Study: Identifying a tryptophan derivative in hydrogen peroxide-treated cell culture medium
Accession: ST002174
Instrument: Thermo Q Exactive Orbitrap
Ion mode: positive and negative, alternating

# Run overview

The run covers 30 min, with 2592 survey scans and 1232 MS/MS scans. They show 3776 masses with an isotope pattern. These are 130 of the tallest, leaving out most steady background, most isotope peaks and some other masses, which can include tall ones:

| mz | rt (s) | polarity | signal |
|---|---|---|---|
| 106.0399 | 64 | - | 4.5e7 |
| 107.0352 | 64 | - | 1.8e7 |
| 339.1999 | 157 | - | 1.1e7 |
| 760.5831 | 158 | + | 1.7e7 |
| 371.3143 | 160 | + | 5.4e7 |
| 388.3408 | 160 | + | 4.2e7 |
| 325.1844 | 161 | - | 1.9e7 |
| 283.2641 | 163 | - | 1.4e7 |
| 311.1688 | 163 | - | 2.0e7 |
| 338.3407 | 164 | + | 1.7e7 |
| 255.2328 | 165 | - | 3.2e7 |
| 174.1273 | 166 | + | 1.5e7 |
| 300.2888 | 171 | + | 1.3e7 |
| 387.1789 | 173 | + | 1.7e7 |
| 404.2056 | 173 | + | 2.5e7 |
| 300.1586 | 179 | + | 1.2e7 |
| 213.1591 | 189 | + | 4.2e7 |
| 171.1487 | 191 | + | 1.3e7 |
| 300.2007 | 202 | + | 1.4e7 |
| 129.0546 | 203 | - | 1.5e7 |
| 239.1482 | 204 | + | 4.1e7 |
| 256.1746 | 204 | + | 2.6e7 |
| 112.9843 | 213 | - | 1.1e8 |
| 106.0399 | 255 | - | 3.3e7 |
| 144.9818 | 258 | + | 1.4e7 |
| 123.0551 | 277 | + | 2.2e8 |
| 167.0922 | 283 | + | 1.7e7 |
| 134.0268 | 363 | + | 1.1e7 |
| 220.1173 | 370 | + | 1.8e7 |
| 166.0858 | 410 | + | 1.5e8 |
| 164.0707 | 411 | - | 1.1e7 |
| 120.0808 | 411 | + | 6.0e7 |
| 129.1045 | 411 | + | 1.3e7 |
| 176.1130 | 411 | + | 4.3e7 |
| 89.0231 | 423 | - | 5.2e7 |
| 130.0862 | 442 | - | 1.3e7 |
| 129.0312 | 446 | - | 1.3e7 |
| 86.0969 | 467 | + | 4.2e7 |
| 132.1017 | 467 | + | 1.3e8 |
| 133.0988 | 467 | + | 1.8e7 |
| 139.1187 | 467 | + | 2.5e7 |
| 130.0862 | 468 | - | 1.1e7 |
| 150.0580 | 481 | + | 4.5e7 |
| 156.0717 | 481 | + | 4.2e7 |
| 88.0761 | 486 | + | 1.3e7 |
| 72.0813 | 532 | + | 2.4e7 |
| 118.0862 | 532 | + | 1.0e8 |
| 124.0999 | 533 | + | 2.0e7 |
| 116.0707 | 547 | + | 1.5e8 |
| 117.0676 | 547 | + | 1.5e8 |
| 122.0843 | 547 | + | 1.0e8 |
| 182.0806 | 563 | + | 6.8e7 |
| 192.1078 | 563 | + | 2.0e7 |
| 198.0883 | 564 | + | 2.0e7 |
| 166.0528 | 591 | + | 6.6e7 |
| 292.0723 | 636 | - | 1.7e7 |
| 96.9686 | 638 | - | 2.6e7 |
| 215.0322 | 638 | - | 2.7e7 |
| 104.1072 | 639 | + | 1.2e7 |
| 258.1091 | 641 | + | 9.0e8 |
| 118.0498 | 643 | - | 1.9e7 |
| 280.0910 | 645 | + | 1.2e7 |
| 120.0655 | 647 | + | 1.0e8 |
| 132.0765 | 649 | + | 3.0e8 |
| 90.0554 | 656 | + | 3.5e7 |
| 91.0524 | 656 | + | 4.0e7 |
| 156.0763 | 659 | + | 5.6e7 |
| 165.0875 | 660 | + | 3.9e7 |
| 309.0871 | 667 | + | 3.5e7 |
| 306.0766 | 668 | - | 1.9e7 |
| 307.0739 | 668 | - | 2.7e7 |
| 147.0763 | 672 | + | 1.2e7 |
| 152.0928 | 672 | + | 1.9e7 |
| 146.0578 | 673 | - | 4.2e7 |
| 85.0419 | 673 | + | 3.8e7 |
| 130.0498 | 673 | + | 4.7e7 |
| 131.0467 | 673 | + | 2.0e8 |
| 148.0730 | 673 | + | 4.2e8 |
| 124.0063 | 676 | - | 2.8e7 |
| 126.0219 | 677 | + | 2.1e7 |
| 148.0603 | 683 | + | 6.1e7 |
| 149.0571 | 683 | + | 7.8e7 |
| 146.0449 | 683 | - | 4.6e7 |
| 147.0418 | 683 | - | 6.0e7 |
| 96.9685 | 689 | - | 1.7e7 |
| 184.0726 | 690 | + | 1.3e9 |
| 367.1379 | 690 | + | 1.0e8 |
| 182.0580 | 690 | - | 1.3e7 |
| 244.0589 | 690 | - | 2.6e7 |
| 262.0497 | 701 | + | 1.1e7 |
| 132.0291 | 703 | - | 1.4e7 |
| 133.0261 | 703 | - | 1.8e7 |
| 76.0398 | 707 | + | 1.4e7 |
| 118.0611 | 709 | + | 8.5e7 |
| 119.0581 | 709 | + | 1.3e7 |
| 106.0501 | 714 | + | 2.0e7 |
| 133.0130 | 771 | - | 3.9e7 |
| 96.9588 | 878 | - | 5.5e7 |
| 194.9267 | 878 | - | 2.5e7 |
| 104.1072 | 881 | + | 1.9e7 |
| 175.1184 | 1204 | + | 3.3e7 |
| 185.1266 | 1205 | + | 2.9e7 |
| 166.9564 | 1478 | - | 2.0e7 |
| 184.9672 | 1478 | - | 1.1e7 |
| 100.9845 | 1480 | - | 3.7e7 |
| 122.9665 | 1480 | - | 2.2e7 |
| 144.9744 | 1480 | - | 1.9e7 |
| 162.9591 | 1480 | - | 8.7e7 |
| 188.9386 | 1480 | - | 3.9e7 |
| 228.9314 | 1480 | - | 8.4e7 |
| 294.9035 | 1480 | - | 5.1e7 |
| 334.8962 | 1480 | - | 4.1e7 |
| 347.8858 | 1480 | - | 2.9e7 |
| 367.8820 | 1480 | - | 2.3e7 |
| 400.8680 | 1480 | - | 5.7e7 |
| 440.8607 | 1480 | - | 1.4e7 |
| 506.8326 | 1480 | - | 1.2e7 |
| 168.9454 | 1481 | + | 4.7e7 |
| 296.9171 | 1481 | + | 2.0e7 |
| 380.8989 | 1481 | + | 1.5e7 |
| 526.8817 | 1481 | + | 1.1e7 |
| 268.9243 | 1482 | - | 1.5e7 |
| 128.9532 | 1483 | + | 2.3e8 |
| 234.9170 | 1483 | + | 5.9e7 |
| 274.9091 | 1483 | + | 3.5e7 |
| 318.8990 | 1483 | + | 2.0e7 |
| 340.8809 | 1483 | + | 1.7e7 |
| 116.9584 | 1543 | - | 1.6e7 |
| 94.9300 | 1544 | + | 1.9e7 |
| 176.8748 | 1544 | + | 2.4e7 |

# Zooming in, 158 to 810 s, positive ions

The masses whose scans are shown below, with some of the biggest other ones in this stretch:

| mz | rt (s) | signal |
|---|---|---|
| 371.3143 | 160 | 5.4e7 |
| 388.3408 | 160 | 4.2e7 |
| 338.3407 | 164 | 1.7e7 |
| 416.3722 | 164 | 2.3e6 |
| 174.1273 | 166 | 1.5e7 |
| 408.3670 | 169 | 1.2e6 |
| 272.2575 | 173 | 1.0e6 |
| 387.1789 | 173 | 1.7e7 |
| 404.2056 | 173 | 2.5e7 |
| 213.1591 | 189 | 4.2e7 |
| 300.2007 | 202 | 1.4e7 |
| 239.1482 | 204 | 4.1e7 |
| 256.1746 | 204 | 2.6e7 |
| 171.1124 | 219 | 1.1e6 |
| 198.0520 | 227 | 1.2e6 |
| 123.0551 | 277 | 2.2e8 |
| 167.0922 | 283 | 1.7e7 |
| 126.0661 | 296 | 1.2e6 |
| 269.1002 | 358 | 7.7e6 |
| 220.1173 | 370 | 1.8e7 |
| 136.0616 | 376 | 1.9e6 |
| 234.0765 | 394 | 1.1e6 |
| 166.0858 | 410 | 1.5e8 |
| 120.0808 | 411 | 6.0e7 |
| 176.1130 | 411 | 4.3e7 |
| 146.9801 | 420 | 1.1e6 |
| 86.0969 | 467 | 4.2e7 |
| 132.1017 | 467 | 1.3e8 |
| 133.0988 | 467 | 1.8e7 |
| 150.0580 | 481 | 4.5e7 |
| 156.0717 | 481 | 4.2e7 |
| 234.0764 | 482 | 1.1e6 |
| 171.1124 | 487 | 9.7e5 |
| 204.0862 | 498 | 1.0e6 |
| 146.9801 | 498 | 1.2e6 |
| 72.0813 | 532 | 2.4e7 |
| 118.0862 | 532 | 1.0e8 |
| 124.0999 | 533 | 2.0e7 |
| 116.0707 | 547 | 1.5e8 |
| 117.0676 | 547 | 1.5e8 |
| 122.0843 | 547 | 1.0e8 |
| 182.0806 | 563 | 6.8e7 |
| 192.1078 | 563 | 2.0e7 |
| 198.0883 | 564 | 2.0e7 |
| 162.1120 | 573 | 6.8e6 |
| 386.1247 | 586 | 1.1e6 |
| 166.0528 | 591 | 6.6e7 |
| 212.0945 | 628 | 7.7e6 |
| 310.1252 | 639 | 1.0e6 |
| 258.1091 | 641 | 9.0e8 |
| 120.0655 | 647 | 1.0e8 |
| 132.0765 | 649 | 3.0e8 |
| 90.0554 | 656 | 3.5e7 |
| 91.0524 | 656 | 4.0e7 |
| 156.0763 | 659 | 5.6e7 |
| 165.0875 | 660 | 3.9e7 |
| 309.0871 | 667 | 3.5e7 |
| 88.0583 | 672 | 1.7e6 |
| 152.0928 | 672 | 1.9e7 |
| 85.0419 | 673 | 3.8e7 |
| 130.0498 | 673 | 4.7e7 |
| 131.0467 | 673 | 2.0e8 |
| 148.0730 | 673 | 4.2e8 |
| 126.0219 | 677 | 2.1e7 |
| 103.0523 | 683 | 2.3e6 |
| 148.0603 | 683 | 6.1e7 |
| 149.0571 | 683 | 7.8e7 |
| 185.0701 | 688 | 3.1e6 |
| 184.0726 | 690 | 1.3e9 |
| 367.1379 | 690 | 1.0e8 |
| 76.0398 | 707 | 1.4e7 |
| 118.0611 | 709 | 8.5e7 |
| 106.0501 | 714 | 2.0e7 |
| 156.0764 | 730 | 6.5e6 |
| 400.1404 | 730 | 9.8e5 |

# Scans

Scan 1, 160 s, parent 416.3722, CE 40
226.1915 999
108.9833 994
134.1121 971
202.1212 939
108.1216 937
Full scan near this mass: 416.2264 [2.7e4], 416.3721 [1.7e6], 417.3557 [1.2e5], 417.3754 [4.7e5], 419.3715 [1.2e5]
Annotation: Tentative composition C24H50NO4+. Some main peaks are unassigned, so the spectrum may be mixed.

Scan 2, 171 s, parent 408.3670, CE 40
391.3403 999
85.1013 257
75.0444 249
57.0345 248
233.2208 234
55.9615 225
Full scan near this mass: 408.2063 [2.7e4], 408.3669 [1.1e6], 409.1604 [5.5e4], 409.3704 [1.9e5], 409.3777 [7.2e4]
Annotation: Not annotated.

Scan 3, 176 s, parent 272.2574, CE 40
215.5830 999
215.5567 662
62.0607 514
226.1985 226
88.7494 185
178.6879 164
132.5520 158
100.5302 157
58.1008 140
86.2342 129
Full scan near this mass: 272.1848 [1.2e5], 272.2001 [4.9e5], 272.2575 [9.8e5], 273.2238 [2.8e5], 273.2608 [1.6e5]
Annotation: Tentative composition C16H34NO2+. A better scan would help confirm this. Some main peaks are unassigned, so the spectrum may be mixed.

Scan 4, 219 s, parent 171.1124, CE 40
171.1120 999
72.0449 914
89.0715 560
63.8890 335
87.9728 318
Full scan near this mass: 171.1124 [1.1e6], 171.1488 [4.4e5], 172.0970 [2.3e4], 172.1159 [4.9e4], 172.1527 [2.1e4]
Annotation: Ion C8H15N2O2+, likely [M+H]+ of C8H14N2O2; structure open.
Peak assignments:
  171.1120 C8H15N2O2+ precursor
  89.0715 C3H9N2O+ loss of C5H6O
  72.0449 C3H6NO+ loss of C5H9NO

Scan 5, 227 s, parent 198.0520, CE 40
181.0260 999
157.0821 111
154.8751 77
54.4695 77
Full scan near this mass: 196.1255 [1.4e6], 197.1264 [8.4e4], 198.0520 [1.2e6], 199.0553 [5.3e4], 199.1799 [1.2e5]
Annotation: Tentative composition C5H13NO5P+.
Possible structures for C5H9O5P [M+NH4]+ (probability):
  O=P12OCC(CO)(CO1)CO2, p=12%
  not listed, p=88%
Peak assignments:
  181.0260 C5H10O5P+ loss of NH3

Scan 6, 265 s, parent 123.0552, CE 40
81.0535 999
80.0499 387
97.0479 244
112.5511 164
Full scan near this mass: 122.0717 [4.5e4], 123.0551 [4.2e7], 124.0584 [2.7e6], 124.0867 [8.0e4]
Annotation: Tentative composition C6H7N2O+. Some main peaks are unassigned, so the spectrum may be mixed.

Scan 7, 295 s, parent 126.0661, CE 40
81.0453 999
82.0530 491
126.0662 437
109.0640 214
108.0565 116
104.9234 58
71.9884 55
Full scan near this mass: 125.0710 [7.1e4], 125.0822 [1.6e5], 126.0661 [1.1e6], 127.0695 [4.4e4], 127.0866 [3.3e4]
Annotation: Tentatively (NE)-N-[2-(1H-imidazol-5-yl)ethylidene]hydroxylamine, ON=CCc1cnc[nH]1 (C5H7N3O, [M+H]+).
Possible structures for C5H7N3O [M+H]+ (probability):
  (NE)-N-[2-(1H-imidazol-5-yl)ethylidene]hydroxylamine, ON=CCc1cnc[nH]1, p=56%
  not listed, p=44%
Peak assignments:
  126.0662 C5H8N3O+ precursor
  109.0640 C5H7N3+•
  108.0565 C5H6N3+ loss of H2O
  81.0453 C4H5N2+ loss of CH3NO

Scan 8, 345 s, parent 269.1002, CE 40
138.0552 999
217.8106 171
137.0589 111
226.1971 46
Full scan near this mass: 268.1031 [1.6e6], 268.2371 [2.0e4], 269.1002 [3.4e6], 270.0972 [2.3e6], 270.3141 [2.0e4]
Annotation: Tentative formulas, best first: C12H14N4NaO2+ 0.10. Precursor loses C5H8O4 to 137.0589.

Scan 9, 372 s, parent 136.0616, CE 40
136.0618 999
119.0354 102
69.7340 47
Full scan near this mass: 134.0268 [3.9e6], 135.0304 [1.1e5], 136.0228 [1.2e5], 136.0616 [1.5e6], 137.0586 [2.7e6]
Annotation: Composition C5H6N5+; not identified further. A better scan would help confirm this.
Peak assignments:
  136.0618 C5H6N5+ precursor
  119.0354 C5H3N4+ loss of NH3

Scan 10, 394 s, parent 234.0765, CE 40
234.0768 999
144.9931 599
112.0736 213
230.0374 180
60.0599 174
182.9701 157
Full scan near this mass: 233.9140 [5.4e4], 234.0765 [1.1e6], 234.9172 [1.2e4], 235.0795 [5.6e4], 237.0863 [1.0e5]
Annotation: Tentative composition C7H17NNaO4S+.
Possible structures for C7H17NO4S [M+Na]+ (probability):
  C[N+](C)(CCO)CCCS(=O)(=O)[O-], p=22%
  not listed, p=78%
Peak assignments:
  234.0768 C7H17NNaO4S+ precursor
  144.9931 C3H6NaO3S+ loss of C4H11NO
  112.0736 C4H11NNaO+ loss of C3H6O3S

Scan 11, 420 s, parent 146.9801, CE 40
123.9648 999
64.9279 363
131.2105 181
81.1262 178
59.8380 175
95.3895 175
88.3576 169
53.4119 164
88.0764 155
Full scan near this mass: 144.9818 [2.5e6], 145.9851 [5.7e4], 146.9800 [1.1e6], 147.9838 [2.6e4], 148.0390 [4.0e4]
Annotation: Reads as inorganic or metal-containing ion. A better scan would help confirm this.

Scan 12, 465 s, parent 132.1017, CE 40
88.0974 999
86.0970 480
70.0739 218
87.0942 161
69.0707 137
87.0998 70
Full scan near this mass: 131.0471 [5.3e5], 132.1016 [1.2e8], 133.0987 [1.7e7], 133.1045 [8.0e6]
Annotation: Ion C6H14NO2+, likely [M+H]+ of C6H13NO2; structure open. Some main peaks are unassigned, so the spectrum may be mixed.

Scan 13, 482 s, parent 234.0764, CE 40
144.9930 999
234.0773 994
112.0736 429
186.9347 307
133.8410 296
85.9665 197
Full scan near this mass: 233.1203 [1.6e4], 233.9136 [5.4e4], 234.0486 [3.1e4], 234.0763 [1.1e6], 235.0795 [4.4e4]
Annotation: Tentative composition C7H17NNaO4S+. Class: Organic sulfonic acids and derivatives.
Possible structures for C7H17NO4S [M+Na]+ (probability):
  C[N+](C)(CCO)CCCS(=O)(=O)[O-], p=17%
  not listed, p=83%
Peak assignments:
  234.0773 C7H17NNaO4S+ precursor
  144.9930 C3H6NaO3S+ loss of C4H11NO
  112.0736 C4H11NNaO+ loss of C3H6O3S

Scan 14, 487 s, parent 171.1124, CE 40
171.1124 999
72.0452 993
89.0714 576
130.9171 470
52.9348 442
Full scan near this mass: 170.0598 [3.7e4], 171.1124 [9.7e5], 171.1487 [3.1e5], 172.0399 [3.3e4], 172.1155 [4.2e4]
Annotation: Ion C8H15N2O2+, likely [M+H]+ of C8H14N2O2; structure open.
Peak assignments:
  171.1124 C8H15N2O2+ precursor
  89.0714 C3H9N2O+ loss of C5H6O
  72.0452 C3H6NO+ loss of C5H9NO

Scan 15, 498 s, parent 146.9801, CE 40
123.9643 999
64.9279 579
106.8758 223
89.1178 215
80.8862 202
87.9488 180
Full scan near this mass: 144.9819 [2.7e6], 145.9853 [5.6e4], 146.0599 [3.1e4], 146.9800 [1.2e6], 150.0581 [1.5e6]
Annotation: Reads as inorganic or metal-containing ion.

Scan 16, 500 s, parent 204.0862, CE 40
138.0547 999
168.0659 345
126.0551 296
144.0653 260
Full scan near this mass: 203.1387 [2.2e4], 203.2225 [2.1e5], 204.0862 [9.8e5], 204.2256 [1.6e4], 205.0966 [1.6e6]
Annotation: Composition C8H14NO5+; not identified further. Class: Organooxygen compounds.
Peak assignments:
  168.0659 C8H10NO3+ loss of 2 H2O
  144.0653 C6H10NO3+ loss of C2H4O2
  138.0547 C7H8NO2+
  126.0551 C6H8NO2+ loss of C2H6O3

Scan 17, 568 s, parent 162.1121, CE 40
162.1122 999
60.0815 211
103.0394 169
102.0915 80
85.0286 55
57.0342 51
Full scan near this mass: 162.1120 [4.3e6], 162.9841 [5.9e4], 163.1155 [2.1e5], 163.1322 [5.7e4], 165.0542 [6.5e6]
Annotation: Composition C7H16NO3+; not identified further. Class: Organonitrogen compounds. A better scan would help confirm this.
Peak assignments:
  162.1122 C7H16NO3+ precursor
  103.0394 C4H7O3+ loss of C3H9N
  102.0915 C5H12NO+ loss of C2H4O2
  85.0286 C4H5O2+
  60.0815 C3H10N+ loss of C4H6O3
  57.0342 C3H5O+ loss of C4H11NO2

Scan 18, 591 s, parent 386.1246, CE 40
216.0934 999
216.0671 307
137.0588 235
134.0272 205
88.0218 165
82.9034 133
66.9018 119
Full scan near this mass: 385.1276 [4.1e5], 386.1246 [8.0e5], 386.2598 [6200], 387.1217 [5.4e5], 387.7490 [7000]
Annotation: Not annotated.

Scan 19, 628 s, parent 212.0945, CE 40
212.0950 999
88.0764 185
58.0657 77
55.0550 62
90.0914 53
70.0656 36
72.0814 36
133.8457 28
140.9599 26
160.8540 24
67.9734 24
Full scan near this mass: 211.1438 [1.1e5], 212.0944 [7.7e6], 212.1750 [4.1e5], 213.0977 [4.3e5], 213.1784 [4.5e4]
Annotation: Tentative composition C7H18NO4S+. The call may need more than this one scan.
Possible structures for C7H17NO4S [M+H]+ (probability):
  C[N+](C)(CCO)CCCS(=O)(=O)[O-], p=33%
  not listed, p=67%
Peak assignments:
  212.0950 C7H18NO4S+ precursor
  90.0914 C4H12NO+ loss of C3H6O3S
  88.0764 C4H10NO+ loss of C3H8O3S
  72.0814 C4H10N+ loss of C3H8O4S
  70.0656 C4H8N+
  58.0657 C3H8N+ loss of C4H10O4S
  55.0550 C4H7+

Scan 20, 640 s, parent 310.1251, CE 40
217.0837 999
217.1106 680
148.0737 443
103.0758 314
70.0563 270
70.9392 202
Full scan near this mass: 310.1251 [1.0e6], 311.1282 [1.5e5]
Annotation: Tentative formulas, best first: C13H21NNaO6+ 0.18. Precursor loses C6H10O5 to 148.0737.

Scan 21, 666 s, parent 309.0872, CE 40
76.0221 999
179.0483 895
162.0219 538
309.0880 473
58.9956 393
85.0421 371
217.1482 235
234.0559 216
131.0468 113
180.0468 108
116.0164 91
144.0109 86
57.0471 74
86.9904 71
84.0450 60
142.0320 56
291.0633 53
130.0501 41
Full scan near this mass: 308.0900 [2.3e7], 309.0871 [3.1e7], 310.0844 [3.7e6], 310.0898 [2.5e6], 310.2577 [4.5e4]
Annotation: Precursor loses C2H5NO2 to 234.0559, C5H7NO3 to 180.0468.

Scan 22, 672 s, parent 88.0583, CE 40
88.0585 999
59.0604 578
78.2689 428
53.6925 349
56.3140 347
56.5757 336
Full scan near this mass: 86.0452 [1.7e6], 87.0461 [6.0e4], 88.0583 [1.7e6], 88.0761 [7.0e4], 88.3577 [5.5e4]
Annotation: Tentative composition C3H7N2O+. The selected precursor is its M+1 isotope peak.

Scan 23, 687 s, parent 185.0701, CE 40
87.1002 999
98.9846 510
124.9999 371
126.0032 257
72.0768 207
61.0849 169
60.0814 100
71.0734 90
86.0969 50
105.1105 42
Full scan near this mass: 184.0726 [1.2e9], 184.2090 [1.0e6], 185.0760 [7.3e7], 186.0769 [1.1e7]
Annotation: No confident match or formula. The spectrum may be mixed.

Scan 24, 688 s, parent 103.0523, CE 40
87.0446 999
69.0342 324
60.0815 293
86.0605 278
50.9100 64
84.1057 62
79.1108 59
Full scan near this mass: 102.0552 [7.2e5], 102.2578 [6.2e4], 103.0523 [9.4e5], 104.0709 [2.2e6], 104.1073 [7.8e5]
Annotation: Unknown.

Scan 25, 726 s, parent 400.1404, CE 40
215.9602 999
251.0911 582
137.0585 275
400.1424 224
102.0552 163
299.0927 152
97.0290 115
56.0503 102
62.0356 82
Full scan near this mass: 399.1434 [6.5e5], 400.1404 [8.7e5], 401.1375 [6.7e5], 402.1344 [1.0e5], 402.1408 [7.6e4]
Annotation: No annotation.

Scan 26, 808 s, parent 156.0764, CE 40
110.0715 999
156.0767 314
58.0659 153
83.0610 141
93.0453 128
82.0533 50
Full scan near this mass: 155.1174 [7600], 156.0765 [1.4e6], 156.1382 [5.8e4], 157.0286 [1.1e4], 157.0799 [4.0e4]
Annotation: [M+H]+ of C6H9N3O2, probably histidine, NC(Cc1c[nH]cn1)C(=O)O. Class: Carboxylic acids and derivatives.
Possible structures for C6H9N3O2 [M+H]+ (probability):
  histidine, NC(Cc1c[nH]cn1)C(=O)O, p=73%
  [2-amino-2-(1H-imidazol-5-yl)ethyl] formate, NC(COC=O)c1cnc[nH]1, p=5%
  not listed, p=22%
Peak assignments:
  156.0767 C6H10N3O2+ precursor
  110.0715 C5H8N3+ histidine immonium
  93.0453 C5H5N2+ loss of CH5NO2
  83.0610 C4H7N2+ (*Cc1c[nH]cn1)
  58.0659 C3H8N+ loss of C3H2N2O2

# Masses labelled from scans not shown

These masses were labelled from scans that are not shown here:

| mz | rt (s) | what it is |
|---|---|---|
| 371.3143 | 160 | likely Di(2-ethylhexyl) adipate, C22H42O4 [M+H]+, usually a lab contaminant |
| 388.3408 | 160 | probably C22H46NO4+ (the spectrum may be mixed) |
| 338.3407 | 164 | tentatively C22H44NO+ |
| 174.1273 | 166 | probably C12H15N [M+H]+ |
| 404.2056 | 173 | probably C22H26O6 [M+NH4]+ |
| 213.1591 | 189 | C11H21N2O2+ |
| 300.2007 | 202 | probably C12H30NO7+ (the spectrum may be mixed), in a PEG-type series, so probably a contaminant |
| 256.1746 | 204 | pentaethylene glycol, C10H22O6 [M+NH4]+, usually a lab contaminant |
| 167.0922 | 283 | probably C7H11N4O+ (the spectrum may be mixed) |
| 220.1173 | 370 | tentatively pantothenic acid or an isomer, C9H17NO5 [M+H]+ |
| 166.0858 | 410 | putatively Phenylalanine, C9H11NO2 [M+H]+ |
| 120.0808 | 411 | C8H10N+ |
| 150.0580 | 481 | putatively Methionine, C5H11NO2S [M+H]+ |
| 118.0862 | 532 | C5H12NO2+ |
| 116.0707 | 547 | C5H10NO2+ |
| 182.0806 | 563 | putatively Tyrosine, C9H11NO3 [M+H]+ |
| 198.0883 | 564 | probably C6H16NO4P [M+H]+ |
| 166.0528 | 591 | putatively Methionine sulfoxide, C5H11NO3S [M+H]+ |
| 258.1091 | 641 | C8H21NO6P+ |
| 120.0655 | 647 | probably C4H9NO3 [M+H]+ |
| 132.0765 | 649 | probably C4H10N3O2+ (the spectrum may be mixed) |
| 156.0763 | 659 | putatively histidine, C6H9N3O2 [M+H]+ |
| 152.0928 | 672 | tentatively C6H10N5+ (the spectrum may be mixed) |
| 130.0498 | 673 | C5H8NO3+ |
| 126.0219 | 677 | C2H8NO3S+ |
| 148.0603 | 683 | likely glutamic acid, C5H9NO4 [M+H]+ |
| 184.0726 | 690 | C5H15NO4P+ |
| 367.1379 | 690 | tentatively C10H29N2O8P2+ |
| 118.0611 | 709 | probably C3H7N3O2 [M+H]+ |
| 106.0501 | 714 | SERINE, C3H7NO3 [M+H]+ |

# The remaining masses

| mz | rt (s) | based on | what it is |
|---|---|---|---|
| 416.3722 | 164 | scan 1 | tentatively C24H50NO4+ (the spectrum may be mixed) |
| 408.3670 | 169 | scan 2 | not assigned |
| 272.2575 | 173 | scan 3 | tentatively C16H34NO2+ (the spectrum may be mixed) |
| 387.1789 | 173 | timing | probably [M+H]+ of the molecule that gives 404.2056 (C22H26O6) |
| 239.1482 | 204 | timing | probably [M+H]+ of the molecule that gives 256.1746 (pentaethylene glycol), usually a lab contaminant |
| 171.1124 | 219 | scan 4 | probably C8H14N2O2 [M+H]+ |
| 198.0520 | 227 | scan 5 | tentatively C5H13NO5P+ |
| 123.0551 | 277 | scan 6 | tentatively C6H7N2O+ (the spectrum may be mixed) |
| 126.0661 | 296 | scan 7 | tentatively (NE)-N-[2-(1H-imidazol-5-yl)ethylidene]hydroxylamine, C5H7N3O [M+H]+ |
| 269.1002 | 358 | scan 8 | not assigned |
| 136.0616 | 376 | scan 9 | probably C5H6N5+ |
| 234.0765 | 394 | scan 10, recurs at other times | tentatively C7H17NNaO4S+ (perhaps background, or a peak's tail) |
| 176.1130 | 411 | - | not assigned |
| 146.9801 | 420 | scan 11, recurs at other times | probably an inorganic or metal-containing ion (perhaps background, or a peak's tail) |
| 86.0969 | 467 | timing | probably an in-source fragment of the molecule that gives 132.1017 (C6H13NO2) |
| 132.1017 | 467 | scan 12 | probably C6H13NO2 [M+H]+ (the spectrum may be mixed) |
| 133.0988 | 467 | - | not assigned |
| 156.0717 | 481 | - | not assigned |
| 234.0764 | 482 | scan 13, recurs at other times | tentatively C7H17NNaO4S+ (perhaps background, or a peak's tail) |
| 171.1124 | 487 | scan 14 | probably C8H14N2O2 [M+H]+ |
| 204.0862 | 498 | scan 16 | C8H14NO5+ |
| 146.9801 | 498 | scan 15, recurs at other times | probably an inorganic or metal-containing ion (perhaps background, or a peak's tail) |
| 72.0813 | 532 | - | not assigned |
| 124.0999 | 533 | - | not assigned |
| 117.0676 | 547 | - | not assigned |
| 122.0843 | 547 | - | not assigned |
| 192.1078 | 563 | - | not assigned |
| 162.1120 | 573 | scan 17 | probably C7H16NO3+ |
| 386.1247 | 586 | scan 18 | not assigned |
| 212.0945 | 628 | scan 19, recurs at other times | tentatively C7H18NO4S+ (perhaps background, or a peak's tail) |
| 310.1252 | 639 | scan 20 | not assigned |
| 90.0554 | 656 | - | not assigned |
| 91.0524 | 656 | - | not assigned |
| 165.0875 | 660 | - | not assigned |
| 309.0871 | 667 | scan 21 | not assigned |
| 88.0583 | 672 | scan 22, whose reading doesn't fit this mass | not assigned |
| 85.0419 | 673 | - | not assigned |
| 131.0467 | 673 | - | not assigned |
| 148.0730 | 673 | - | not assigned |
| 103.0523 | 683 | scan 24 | not assigned |
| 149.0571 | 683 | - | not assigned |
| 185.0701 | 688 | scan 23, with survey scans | probably an isotope peak of 184.0726 |
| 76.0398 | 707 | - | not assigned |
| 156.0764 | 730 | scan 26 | likely histidine, C6H9N3O2 [M+H]+ |
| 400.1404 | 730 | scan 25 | not assigned |

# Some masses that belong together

- At 173 s, 2 masses probably come from one molecule, C22H26O6: 404.2056 [M+NH4]+ and 387.1789 [M+H]+.
- At 204 s, 2 masses probably come from one molecule, pentaethylene glycol (C10H22O6), usually a lab contaminant: 256.1746 [M+NH4]+ and 239.1482 [M+H]+.
- At 467 s, 2 masses probably come from one molecule, C6H13NO2: 132.1017 [M+H]+ and 86.0969 fragment.